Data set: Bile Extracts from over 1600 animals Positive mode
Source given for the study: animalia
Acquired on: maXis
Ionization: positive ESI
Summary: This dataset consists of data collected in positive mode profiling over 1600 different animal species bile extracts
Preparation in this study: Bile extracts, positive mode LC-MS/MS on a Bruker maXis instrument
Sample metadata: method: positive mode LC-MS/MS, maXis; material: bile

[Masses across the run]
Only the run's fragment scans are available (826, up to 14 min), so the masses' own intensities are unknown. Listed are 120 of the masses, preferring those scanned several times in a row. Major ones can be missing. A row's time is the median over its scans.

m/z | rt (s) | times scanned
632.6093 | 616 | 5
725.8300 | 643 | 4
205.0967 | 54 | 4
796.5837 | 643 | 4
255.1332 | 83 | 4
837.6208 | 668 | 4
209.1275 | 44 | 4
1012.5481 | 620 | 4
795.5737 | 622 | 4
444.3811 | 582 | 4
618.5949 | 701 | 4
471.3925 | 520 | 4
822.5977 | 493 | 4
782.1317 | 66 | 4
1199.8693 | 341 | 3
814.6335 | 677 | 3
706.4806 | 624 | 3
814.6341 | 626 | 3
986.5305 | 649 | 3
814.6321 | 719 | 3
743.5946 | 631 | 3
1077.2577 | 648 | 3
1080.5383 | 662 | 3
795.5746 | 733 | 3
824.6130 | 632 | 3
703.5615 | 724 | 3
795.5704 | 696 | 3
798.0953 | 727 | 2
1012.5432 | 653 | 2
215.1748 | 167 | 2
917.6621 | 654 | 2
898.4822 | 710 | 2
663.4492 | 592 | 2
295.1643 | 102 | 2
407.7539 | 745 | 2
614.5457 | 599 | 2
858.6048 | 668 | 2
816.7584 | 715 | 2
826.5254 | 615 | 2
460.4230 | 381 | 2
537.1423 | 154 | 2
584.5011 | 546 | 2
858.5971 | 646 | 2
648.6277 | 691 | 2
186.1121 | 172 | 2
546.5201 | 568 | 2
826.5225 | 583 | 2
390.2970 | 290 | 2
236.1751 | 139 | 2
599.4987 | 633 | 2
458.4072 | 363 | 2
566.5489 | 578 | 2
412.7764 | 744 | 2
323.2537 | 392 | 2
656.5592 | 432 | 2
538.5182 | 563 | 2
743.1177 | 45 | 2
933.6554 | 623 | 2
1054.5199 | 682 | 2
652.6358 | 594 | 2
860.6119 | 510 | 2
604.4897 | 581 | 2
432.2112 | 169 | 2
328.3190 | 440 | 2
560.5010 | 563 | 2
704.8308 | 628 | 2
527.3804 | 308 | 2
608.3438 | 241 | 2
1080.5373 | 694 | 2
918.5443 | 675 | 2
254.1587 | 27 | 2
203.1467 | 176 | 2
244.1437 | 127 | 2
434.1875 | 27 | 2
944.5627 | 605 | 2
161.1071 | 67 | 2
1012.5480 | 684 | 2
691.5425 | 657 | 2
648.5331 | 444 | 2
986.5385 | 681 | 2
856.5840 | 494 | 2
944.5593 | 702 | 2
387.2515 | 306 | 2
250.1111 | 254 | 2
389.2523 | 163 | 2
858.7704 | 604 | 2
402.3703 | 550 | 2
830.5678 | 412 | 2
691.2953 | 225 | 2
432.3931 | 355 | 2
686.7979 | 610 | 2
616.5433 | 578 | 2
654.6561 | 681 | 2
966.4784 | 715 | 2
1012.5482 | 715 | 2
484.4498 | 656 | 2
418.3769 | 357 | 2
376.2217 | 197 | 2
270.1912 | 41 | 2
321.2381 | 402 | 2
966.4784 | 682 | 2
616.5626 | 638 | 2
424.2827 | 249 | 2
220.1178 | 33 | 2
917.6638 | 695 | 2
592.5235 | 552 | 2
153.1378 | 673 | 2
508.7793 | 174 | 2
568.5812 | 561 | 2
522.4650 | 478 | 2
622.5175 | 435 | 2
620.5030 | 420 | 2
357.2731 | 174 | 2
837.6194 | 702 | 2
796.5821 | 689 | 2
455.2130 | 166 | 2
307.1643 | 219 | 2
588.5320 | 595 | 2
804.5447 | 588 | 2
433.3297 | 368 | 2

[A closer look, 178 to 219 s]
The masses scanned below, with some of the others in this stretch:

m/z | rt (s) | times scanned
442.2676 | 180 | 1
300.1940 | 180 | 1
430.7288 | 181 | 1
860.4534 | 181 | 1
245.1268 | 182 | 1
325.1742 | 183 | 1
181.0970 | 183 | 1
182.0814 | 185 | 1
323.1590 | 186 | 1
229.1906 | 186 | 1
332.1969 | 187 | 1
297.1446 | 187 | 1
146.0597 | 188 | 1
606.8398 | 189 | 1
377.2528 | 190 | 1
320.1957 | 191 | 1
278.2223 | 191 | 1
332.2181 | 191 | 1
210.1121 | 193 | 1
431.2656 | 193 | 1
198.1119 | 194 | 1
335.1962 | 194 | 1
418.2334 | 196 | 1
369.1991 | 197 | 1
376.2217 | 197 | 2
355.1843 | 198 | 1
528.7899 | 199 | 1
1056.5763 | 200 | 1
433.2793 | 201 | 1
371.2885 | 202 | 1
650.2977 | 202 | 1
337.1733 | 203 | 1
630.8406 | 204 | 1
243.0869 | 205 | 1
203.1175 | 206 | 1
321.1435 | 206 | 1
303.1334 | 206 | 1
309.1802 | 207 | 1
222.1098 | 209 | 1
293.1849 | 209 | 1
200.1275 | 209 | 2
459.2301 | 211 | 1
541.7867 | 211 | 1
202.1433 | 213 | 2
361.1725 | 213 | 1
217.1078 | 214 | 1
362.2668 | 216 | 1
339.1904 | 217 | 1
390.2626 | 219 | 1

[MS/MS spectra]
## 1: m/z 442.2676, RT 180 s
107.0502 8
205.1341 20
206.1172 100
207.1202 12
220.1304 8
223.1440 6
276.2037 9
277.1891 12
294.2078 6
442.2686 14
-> Likely formula C25H35N3O4 ([M+H]+, ion C25H36N3O4+). Likely class: Phenols.
Assigned peaks: m/z 442.2686 C25H36N3O4+ (precursor) | m/z 294.2078 C17H28NO3+ (C8H8N2O lost) | m/z 277.1891 C16H25N2O2+ (C9H11NO2 lost) | m/z 223.1440 C12H19N2O2+ | m/z 220.1304 C8H18N3O4+ | m/z 206.1172 C12H16NO2+ | m/z 205.1341 C12H17N2O+ | m/z 107.0502 C7H7O+
Structure candidates for C25H35N3O4 [M+H]+, most likely first: NCCCCN(CCCNC(=O)CCc1ccc(O)cc1)C(=O)CCc1ccc(O)cc1 (in silico) 11% | O=C(CCc1ccc(O)cc1)NCCCCNCCCNC(=O)CCc1ccc(O)cc1 (in silico) 5% | not listed 84%

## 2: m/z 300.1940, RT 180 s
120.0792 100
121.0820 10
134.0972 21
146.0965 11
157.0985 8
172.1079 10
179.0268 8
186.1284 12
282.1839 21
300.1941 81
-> Ion formula probably C19H26NO2+.
Assigned peaks: m/z 300.1941 C19H26NO2+ (precursor) | m/z 282.1839 C19H24NO+ (H2O lost) | m/z 186.1284 C13H16N+ (C6H10O2 lost) | m/z 146.0965 C10H12N+ (C9H14O2 lost) | m/z 134.0972 C9H12N+ (C10H14O2 lost) | m/z 120.0792 C8H10N+ (C11H16O2 lost)

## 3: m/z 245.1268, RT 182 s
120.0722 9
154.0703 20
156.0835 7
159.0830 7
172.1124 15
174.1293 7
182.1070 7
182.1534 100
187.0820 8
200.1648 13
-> Composition C14H17N2O2+; not identified further. This scan alone may not settle the call. Much of the strong signal is not assigned to this ion.

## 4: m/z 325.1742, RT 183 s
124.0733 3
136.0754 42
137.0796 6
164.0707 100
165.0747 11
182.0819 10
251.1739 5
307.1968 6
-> Ion formula probably C16H25N2O5+. The call may need more than this one scan.
Assigned peaks: m/z 251.1739 C14H23N2O2+ (C2H2O3 lost) | m/z 182.0819 C9H12NO3+ (C7H13NO2 lost) | m/z 164.0707 C9H10NO2+ (C7H15NO3 lost) | m/z 136.0754 C8H10NO+ (C8H15NO4 lost)

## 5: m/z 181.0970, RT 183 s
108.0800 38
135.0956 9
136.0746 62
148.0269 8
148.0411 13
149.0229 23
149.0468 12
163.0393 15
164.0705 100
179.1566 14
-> Composition C9H13N2O2+; not identified further.
Assigned peaks: m/z 164.0705 C9H10NO2+ (NH3 lost) | m/z 136.0746 C8H10NO+ (CH3NO lost) | m/z 108.0800 C7H10N+ (C2H3NO2 lost)

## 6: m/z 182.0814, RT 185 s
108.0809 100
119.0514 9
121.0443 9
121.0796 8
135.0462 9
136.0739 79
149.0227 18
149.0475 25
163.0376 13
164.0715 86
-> Likely formula C9H11NO3 ([M+H]+, ion C9H12NO3+).
Assigned peaks: m/z 164.0715 C9H10NO2+ (H2O lost) | m/z 136.0739 C8H10NO+ (CH2O2 lost) | m/z 108.0809 C7H10N+ (C2H2O3 lost)

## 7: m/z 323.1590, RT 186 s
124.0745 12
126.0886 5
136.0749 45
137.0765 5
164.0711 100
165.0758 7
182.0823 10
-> Composition C16H23N2O5+; not identified further.
Assigned peaks: m/z 182.0823 C9H12NO3+ (C7H11NO2 lost) | m/z 164.0711 C9H10NO2+ (C7H13NO3 lost) | m/z 136.0749 C8H10NO+ (C8H13NO4 lost) | m/z 124.0745 C7H10NO+ (C9H13NO4 lost)

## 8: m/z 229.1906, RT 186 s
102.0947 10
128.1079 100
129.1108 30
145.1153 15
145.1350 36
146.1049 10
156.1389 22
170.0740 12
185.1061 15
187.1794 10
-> Likely formula C12H24N2O2 ([M+H]+, ion C12H25N2O2+).
Assigned peaks: m/z 187.1794 C10H23N2O+ (C2H2O lost) | m/z 156.1389 C9H18NO+ (C3H7NO lost) | m/z 128.1079 C7H14NO+ (C5H11NO lost)
Structure candidates for C12H24N2O2 [M+H]+, most likely first: CCCCC(=O)NCCCCCNC(C)=O (in silico) 12% | CC(=O)NCCCCCNC(=O)CC(C)C (in silico) 5% | not listed 83%

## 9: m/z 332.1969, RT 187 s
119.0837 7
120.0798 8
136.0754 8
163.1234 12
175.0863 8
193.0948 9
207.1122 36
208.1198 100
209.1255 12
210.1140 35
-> Tentative formulas, best first: C18H26N3O3+ 0.09. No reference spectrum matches.

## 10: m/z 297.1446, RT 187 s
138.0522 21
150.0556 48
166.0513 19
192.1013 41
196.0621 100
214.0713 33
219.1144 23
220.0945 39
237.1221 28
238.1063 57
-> Tentative formulas, best first: C14H21N2O5+ 0.57. The first would be C14H20N2O5 as [M+H]+. If C14H21N2O5+: fragments: 238.1063 C12H16NO4+, 237.1221 C12H17N2O3+, 220.0945 C12H14NO3+, 219.1144 C12H15N2O2+, 214.0713 C9H12NO5+, 192.1013 C11H14NO2+, 150.0556 C8H8NO2+. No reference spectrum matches.

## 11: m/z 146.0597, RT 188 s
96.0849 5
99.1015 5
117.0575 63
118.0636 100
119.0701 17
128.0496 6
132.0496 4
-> Composition C9H8NO+; not identified further.
Assigned peaks: m/z 128.0496 C9H6N+ (H2O lost) | m/z 118.0636 C8H8N+ (CO lost)

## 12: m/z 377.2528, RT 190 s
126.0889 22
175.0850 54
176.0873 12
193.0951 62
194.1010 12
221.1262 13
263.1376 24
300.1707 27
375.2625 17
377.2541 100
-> Tentative formulas, best first: C20H33N4O3+ 0.10. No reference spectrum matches.

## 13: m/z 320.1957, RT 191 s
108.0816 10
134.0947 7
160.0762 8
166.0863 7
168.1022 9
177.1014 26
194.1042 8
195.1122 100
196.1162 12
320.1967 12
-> Formula only (level 4): C17H25N3O3, [M+H]+.
Assigned peaks: m/z 320.1967 C17H26N3O3+ (precursor) | m/z 195.1122 C10H15N2O2+ (C7H11NO lost) | m/z 177.1014 C10H13N2O+ (C7H13NO2 lost) | m/z 168.1022 C9H14NO2+ (C8H12N2O lost) | m/z 166.0863 C9H12NO2+ (C8H14N2O lost) | m/z 160.0762 C10H10NO+ (C7H16N2O2 lost) | m/z 134.0947 C9H12N+ (C8H14N2O3 lost) | m/z 108.0816 C7H10N+

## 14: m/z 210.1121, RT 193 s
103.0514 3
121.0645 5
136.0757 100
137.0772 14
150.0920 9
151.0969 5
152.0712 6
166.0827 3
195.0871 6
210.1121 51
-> Likely formula C11H15NO3 ([M+H]+, ion C11H16NO3+).
Assigned peaks: m/z 210.1121 C11H16NO3+ (precursor) | m/z 152.0712 C8H10NO2+ (C3H6O lost) | m/z 150.0920 C9H12NO+ (C2H4O2 lost) | m/z 136.0757 C8H10NO+ (C3H6O2 lost) | m/z 121.0645 C8H9O+ (C3H7NO2 lost)
Structure candidates for C11H15NO3 [M+H]+, most likely first: methyl 2-[4-(dimethylamino)phenyl]-2-hydroxyacetate, COC(=O)C(O)c1ccc(N(C)C)cc1 10% | not listed 90%

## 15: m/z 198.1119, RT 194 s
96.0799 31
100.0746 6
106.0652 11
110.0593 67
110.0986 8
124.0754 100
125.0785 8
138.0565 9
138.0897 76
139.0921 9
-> Likely formula C10H15NO3 ([M+H]+, ion C10H16NO3+).
Assigned peaks: m/z 138.0897 C8H12NO+ (C2H4O2 lost) | m/z 124.0754 C7H10NO+ (C3H6O2 lost) | m/z 110.0593 C6H8NO+ (C4H8O2 lost) | m/z 106.0652 C7H8N+ (C3H8O3 lost) | m/z 100.0746 C5H10NO+ (C5H6O2 lost) | m/z 96.0799 C6H10N+ (C4H6O3 lost)
Structure candidates for C10H15NO3 [M+H]+, most likely first: 2-Carbomethoxytropinone, COC(=O)C1C(=O)CC2CCC1N2C 23% | 3-acetyl-5-methoxy-1,4,5-trimethylpyrrol-2-one, COC1(C)C(C)=C(C(C)=O)C(=O)N1C 3% | not listed 74%

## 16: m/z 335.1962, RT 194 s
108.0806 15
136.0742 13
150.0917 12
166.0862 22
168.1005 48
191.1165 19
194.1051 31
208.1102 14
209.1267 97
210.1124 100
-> Ion formula probably C18H27N2O4+.
Assigned peaks: m/z 210.1124 C11H16NO3+ (C7H11NO lost) | m/z 209.1267 C11H17N2O2+ (C7H10O2 lost) | m/z 208.1102 C15H14N+ | m/z 191.1165 C11H15N2O+ (C7H12O3 lost) | m/z 168.1005 C9H14NO2+ (C9H13NO2 lost) | m/z 166.0862 C9H12NO2+ (C9H15NO2 lost) | m/z 150.0917 C9H12NO+ (C9H15NO3 lost) | m/z 136.0742 C8H10NO+ (C10H17NO3 lost) | m/z 108.0806 C7H10N+

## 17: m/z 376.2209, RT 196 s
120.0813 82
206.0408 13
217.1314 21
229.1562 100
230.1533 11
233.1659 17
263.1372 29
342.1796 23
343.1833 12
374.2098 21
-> Ion formula probably C20H30N3O4+.
Assigned peaks: m/z 342.1796 C19H24N3O3+ | m/z 263.1372 C14H19N2O3+ (C6H11NO lost) | m/z 233.1659 C14H21N2O+ (C6H9NO3 lost) | m/z 230.1533 C15H20NO+ (C5H10N2O3 lost) | m/z 217.1314 C13H17N2O+ (C7H13NO3 lost) | m/z 120.0813 C8H10N+
Structure candidates for C20H29N3O4 [M+H]+, most likely first: Phe-Pro-Ile, CCC(C)C(NC(=O)C1CCCN1C(=O)C(N)Cc1ccccc1)C(=O)O 40% | CC(C)C(NC(=O)C1CCN(C(=O)C(N)Cc2ccccc2)CC1)C(=O)O 4% | not listed 56%

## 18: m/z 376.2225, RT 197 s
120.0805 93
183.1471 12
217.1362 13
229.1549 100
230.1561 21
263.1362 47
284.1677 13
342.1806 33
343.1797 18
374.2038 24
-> Ion formula probably C20H30N3O4+.
Assigned peaks: m/z 342.1806 C19H24N3O3+ | m/z 263.1362 C14H19N2O3+ (C6H11NO lost) | m/z 229.1549 C11H21N2O3+ (C9H9NO lost) | m/z 120.0805 C8H10N+
Structure candidates for C20H29N3O4 [M+H]+, most likely first: Phe-Pro-Ile, CCC(C)C(NC(=O)C1CCCN1C(=O)C(N)Cc1ccccc1)C(=O)O 40% | CC(C)C(NC(=O)C1CCN(C(=O)C(N)Cc2ccccc2)CC1)C(=O)O 7% | not listed 53%

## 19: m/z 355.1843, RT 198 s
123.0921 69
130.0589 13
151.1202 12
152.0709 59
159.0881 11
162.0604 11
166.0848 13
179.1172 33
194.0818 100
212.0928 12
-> Fragments with one fitting formula: 123.0921 C7H11N2+. Formula: undetermined. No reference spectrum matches.

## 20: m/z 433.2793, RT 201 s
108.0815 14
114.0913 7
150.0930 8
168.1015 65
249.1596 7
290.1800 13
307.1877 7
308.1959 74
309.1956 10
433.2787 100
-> Fragments with one fitting formula: 108.0815 C7H10N+. Tentative formulas, best first: C23H37N4O4+ 0.10. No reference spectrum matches.

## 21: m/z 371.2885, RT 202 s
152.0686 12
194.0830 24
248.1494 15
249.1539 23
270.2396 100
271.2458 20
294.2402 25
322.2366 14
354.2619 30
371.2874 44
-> Mass differences fit NH3 to 354.2619. Formula: undetermined. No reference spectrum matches.

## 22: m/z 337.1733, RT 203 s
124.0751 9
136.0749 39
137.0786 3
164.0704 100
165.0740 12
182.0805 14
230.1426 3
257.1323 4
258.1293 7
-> Ion formula probably C17H25N2O5+.
Assigned peaks: m/z 182.0805 C9H12NO3+ (C8H13NO2 lost) | m/z 164.0704 C9H10NO2+ (C8H15NO3 lost) | m/z 136.0749 C8H10NO+ | m/z 124.0751 C7H10NO+

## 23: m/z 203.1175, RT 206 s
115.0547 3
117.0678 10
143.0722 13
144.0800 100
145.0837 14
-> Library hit: N-Acetyltryptamine; C12H14N2O; [M+H]+; CC(=O)NCCc1c[nH]c2ccccc12. Compound class: Indoles and derivatives.
Assigned peaks: m/z 144.0800 C10H10N+ (*CCc1c[nH]c2ccccc12) | m/z 115.0547 C9H7+ (C3H8N2O lost)

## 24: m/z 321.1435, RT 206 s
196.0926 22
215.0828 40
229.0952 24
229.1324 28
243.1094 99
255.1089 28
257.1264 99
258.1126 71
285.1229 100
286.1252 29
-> Ion formula probably C16H21N2O5+. This ion alone may not settle the call.
Assigned peaks: m/z 285.1229 C16H17N2O3+ (2 H2O lost) | m/z 258.1126 C15H16NO3+ (CH5NO2 lost) | m/z 257.1264 C15H17N2O2+ (CH2O2 + H2O lost) | m/z 229.1324 C14H17N2O+ (C2H4O4 lost) | m/z 229.0952 C13H13N2O2+ (C3H8O3 lost) | m/z 215.0828 C12H11N2O2+ (C4H10O3 lost)

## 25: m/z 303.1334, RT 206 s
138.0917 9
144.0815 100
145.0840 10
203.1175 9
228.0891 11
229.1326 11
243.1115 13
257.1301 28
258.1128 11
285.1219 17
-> Likely formula C16H18N2O4 ([M+H]+, ion C16H19N2O4+).
Assigned peaks: m/z 285.1219 C16H17N2O3+ (H2O lost) | m/z 258.1128 C15H16NO3+ (CH3NO lost) | m/z 257.1301 C15H17N2O2+ (CH2O2 lost) | m/z 243.1115 C14H15N2O2+ (C2H4O2 lost) | m/z 229.1326 C14H17N2O+ (C2H2O3 lost) | m/z 203.1175 C12H15N2O+ (C4H4O3 lost) | m/z 144.0815 C10H10N+ (C6H9NO4 lost) | m/z 138.0917 C8H12NO+ (C8H7NO3 lost)

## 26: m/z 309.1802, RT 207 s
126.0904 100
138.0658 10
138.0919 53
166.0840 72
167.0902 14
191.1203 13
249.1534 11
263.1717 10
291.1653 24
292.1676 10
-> Ion formula probably C16H25N2O4+.

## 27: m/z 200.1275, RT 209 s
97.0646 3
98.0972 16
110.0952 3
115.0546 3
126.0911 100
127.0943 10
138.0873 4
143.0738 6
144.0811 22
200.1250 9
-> Ion formula probably C10H18NO3+.
Assigned peaks: m/z 126.0911 C7H12NO+ (C3H6O2 lost) | m/z 98.0972 C6H12N+ (C4H6O3 lost)

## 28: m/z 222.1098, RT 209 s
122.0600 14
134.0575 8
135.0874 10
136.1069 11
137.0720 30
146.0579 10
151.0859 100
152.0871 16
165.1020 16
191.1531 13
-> Ion formula probably C12H16NO3+. This scan alone may not settle the call. Much of the strong signal is not assigned to this ion.

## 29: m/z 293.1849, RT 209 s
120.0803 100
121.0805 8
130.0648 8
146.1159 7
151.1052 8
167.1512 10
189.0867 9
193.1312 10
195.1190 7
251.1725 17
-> Likely formula C16H24N2O3 ([M+H]+, ion C16H25N2O3+).
Assigned peaks: m/z 146.1159 C7H16NO2+ (C9H9NO lost) | m/z 130.0648 C9H8N+ (C7H17NO3 lost) | m/z 120.0803 C8H10N+ (C8H15NO3 lost)
Structure candidates for C16H24N2O3 [M+H]+, most likely first: CCNC(=O)C(Cc1ccccc1)NC(=O)OC(C)(C)C 7% | COC(=O)C(Cc1ccccc1)NC(=O)C(N)CC(C)C 6% | not listed 87%

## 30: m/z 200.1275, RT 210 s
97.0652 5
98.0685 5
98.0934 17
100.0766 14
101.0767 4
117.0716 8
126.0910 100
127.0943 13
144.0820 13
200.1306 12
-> Ion formula probably C10H18NO3+.
Assigned peaks: m/z 126.0910 C7H12NO+ (C3H6O2 lost) | m/z 100.0766 C5H10NO+ (C5H8O2 lost) | m/z 97.0652 C6H9O+ (C4H9NO2 lost)

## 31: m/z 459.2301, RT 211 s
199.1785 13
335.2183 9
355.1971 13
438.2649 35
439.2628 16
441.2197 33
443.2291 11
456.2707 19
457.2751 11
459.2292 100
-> Mass differences fit H2O to 441.2197. Formula: undetermined. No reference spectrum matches.

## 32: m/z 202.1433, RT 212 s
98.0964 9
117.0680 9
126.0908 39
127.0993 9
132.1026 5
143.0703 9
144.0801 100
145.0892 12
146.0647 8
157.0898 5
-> Ion formula probably C10H20NO3+. Much of the strong signal is not assigned to this ion.

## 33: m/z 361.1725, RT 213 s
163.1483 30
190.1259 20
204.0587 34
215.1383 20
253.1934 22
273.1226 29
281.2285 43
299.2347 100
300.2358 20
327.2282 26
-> Fragments with one fitting formula: 163.1483 C12H19+. Formula: undetermined. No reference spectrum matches.

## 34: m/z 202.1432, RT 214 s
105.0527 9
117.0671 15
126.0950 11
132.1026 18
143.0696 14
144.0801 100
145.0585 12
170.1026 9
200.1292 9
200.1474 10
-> Ion formula probably C10H20NO3+. Much of the strong signal is not assigned to this ion.

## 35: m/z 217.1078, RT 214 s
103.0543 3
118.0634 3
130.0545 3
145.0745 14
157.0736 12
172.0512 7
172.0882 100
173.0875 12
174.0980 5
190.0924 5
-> Likely formula C11H12N4O ([M+H]+, ion C11H13N4O+).
Assigned peaks: m/z 172.0882 C10H10N3+ (CH3NO lost) | m/z 172.0512 C9H6N3O+ (C2H7N lost) | m/z 145.0745 C9H9N2+ (C2H4N2O lost)

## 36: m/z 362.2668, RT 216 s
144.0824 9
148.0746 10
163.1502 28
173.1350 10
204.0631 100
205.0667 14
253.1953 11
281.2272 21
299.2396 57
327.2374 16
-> Ion formula probably C22H36NO3+. Much of the strong signal is not assigned to this ion.

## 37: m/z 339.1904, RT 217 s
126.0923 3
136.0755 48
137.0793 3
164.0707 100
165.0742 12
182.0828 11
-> Tentative formulas, best first: C17H27N2O5+ 0.57. The first would be C17H26N2O5 as [M+H]+. If C17H27N2O5+: peaks explained: 164.0707 C9H10NO2+, 136.0755 C8H10NO+. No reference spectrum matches.

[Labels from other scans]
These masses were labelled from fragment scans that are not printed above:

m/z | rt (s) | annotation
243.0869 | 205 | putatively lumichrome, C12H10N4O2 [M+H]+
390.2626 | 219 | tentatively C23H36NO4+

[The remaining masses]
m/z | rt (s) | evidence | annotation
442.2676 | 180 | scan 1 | probably C25H35N3O4 [M+H]+
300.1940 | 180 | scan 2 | tentatively C19H26NO2+
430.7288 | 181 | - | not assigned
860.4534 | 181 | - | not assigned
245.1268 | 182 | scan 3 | probably C14H17N2O2+ (the spectrum may be mixed)
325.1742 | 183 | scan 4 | tentatively C16H25N2O5+
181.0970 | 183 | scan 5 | C9H13N2O2+
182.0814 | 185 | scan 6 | probably C9H11NO3 [M+H]+
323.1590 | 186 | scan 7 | C16H23N2O5+
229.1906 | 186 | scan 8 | probably C12H24N2O2 [M+H]+
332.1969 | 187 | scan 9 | not assigned
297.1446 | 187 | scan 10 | not assigned
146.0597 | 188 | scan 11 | C9H8NO+
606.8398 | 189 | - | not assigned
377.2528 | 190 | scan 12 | not assigned
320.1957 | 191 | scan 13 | probably C17H25N3O3 [M+H]+
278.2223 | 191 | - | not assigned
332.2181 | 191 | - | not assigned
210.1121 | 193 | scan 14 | probably C11H15NO3 [M+H]+
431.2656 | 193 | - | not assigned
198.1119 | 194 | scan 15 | probably C10H15NO3 [M+H]+
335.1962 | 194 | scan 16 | tentatively C18H27N2O4+
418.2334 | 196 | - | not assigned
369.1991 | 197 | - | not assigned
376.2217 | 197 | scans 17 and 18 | tentatively C20H30N3O4+
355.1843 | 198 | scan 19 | not assigned
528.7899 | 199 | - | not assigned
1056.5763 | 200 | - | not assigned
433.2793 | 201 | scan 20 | not assigned
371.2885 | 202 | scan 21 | not assigned
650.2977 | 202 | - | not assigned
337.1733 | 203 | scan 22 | tentatively C17H25N2O5+
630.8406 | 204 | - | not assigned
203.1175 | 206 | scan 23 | putatively N-Acetyltryptamine, C12H14N2O [M+H]+
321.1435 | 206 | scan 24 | tentatively C16H21N2O5+
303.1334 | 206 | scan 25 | probably C16H18N2O4 [M+H]+
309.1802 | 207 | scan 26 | tentatively C16H25N2O4+
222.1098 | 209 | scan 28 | tentatively C12H16NO3+ (the spectrum may be mixed)
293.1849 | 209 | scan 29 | probably C16H24N2O3 [M+H]+
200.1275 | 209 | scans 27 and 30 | tentatively C10H18NO3+
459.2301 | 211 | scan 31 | not assigned
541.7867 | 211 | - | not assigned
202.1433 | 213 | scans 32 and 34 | tentatively C10H20NO3+ (the spectrum may be mixed)
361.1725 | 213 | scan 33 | not assigned
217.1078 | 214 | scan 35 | probably C11H12N4O [M+H]+
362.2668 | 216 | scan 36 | tentatively C22H36NO3+ (the spectrum may be mixed)
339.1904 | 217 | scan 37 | not assigned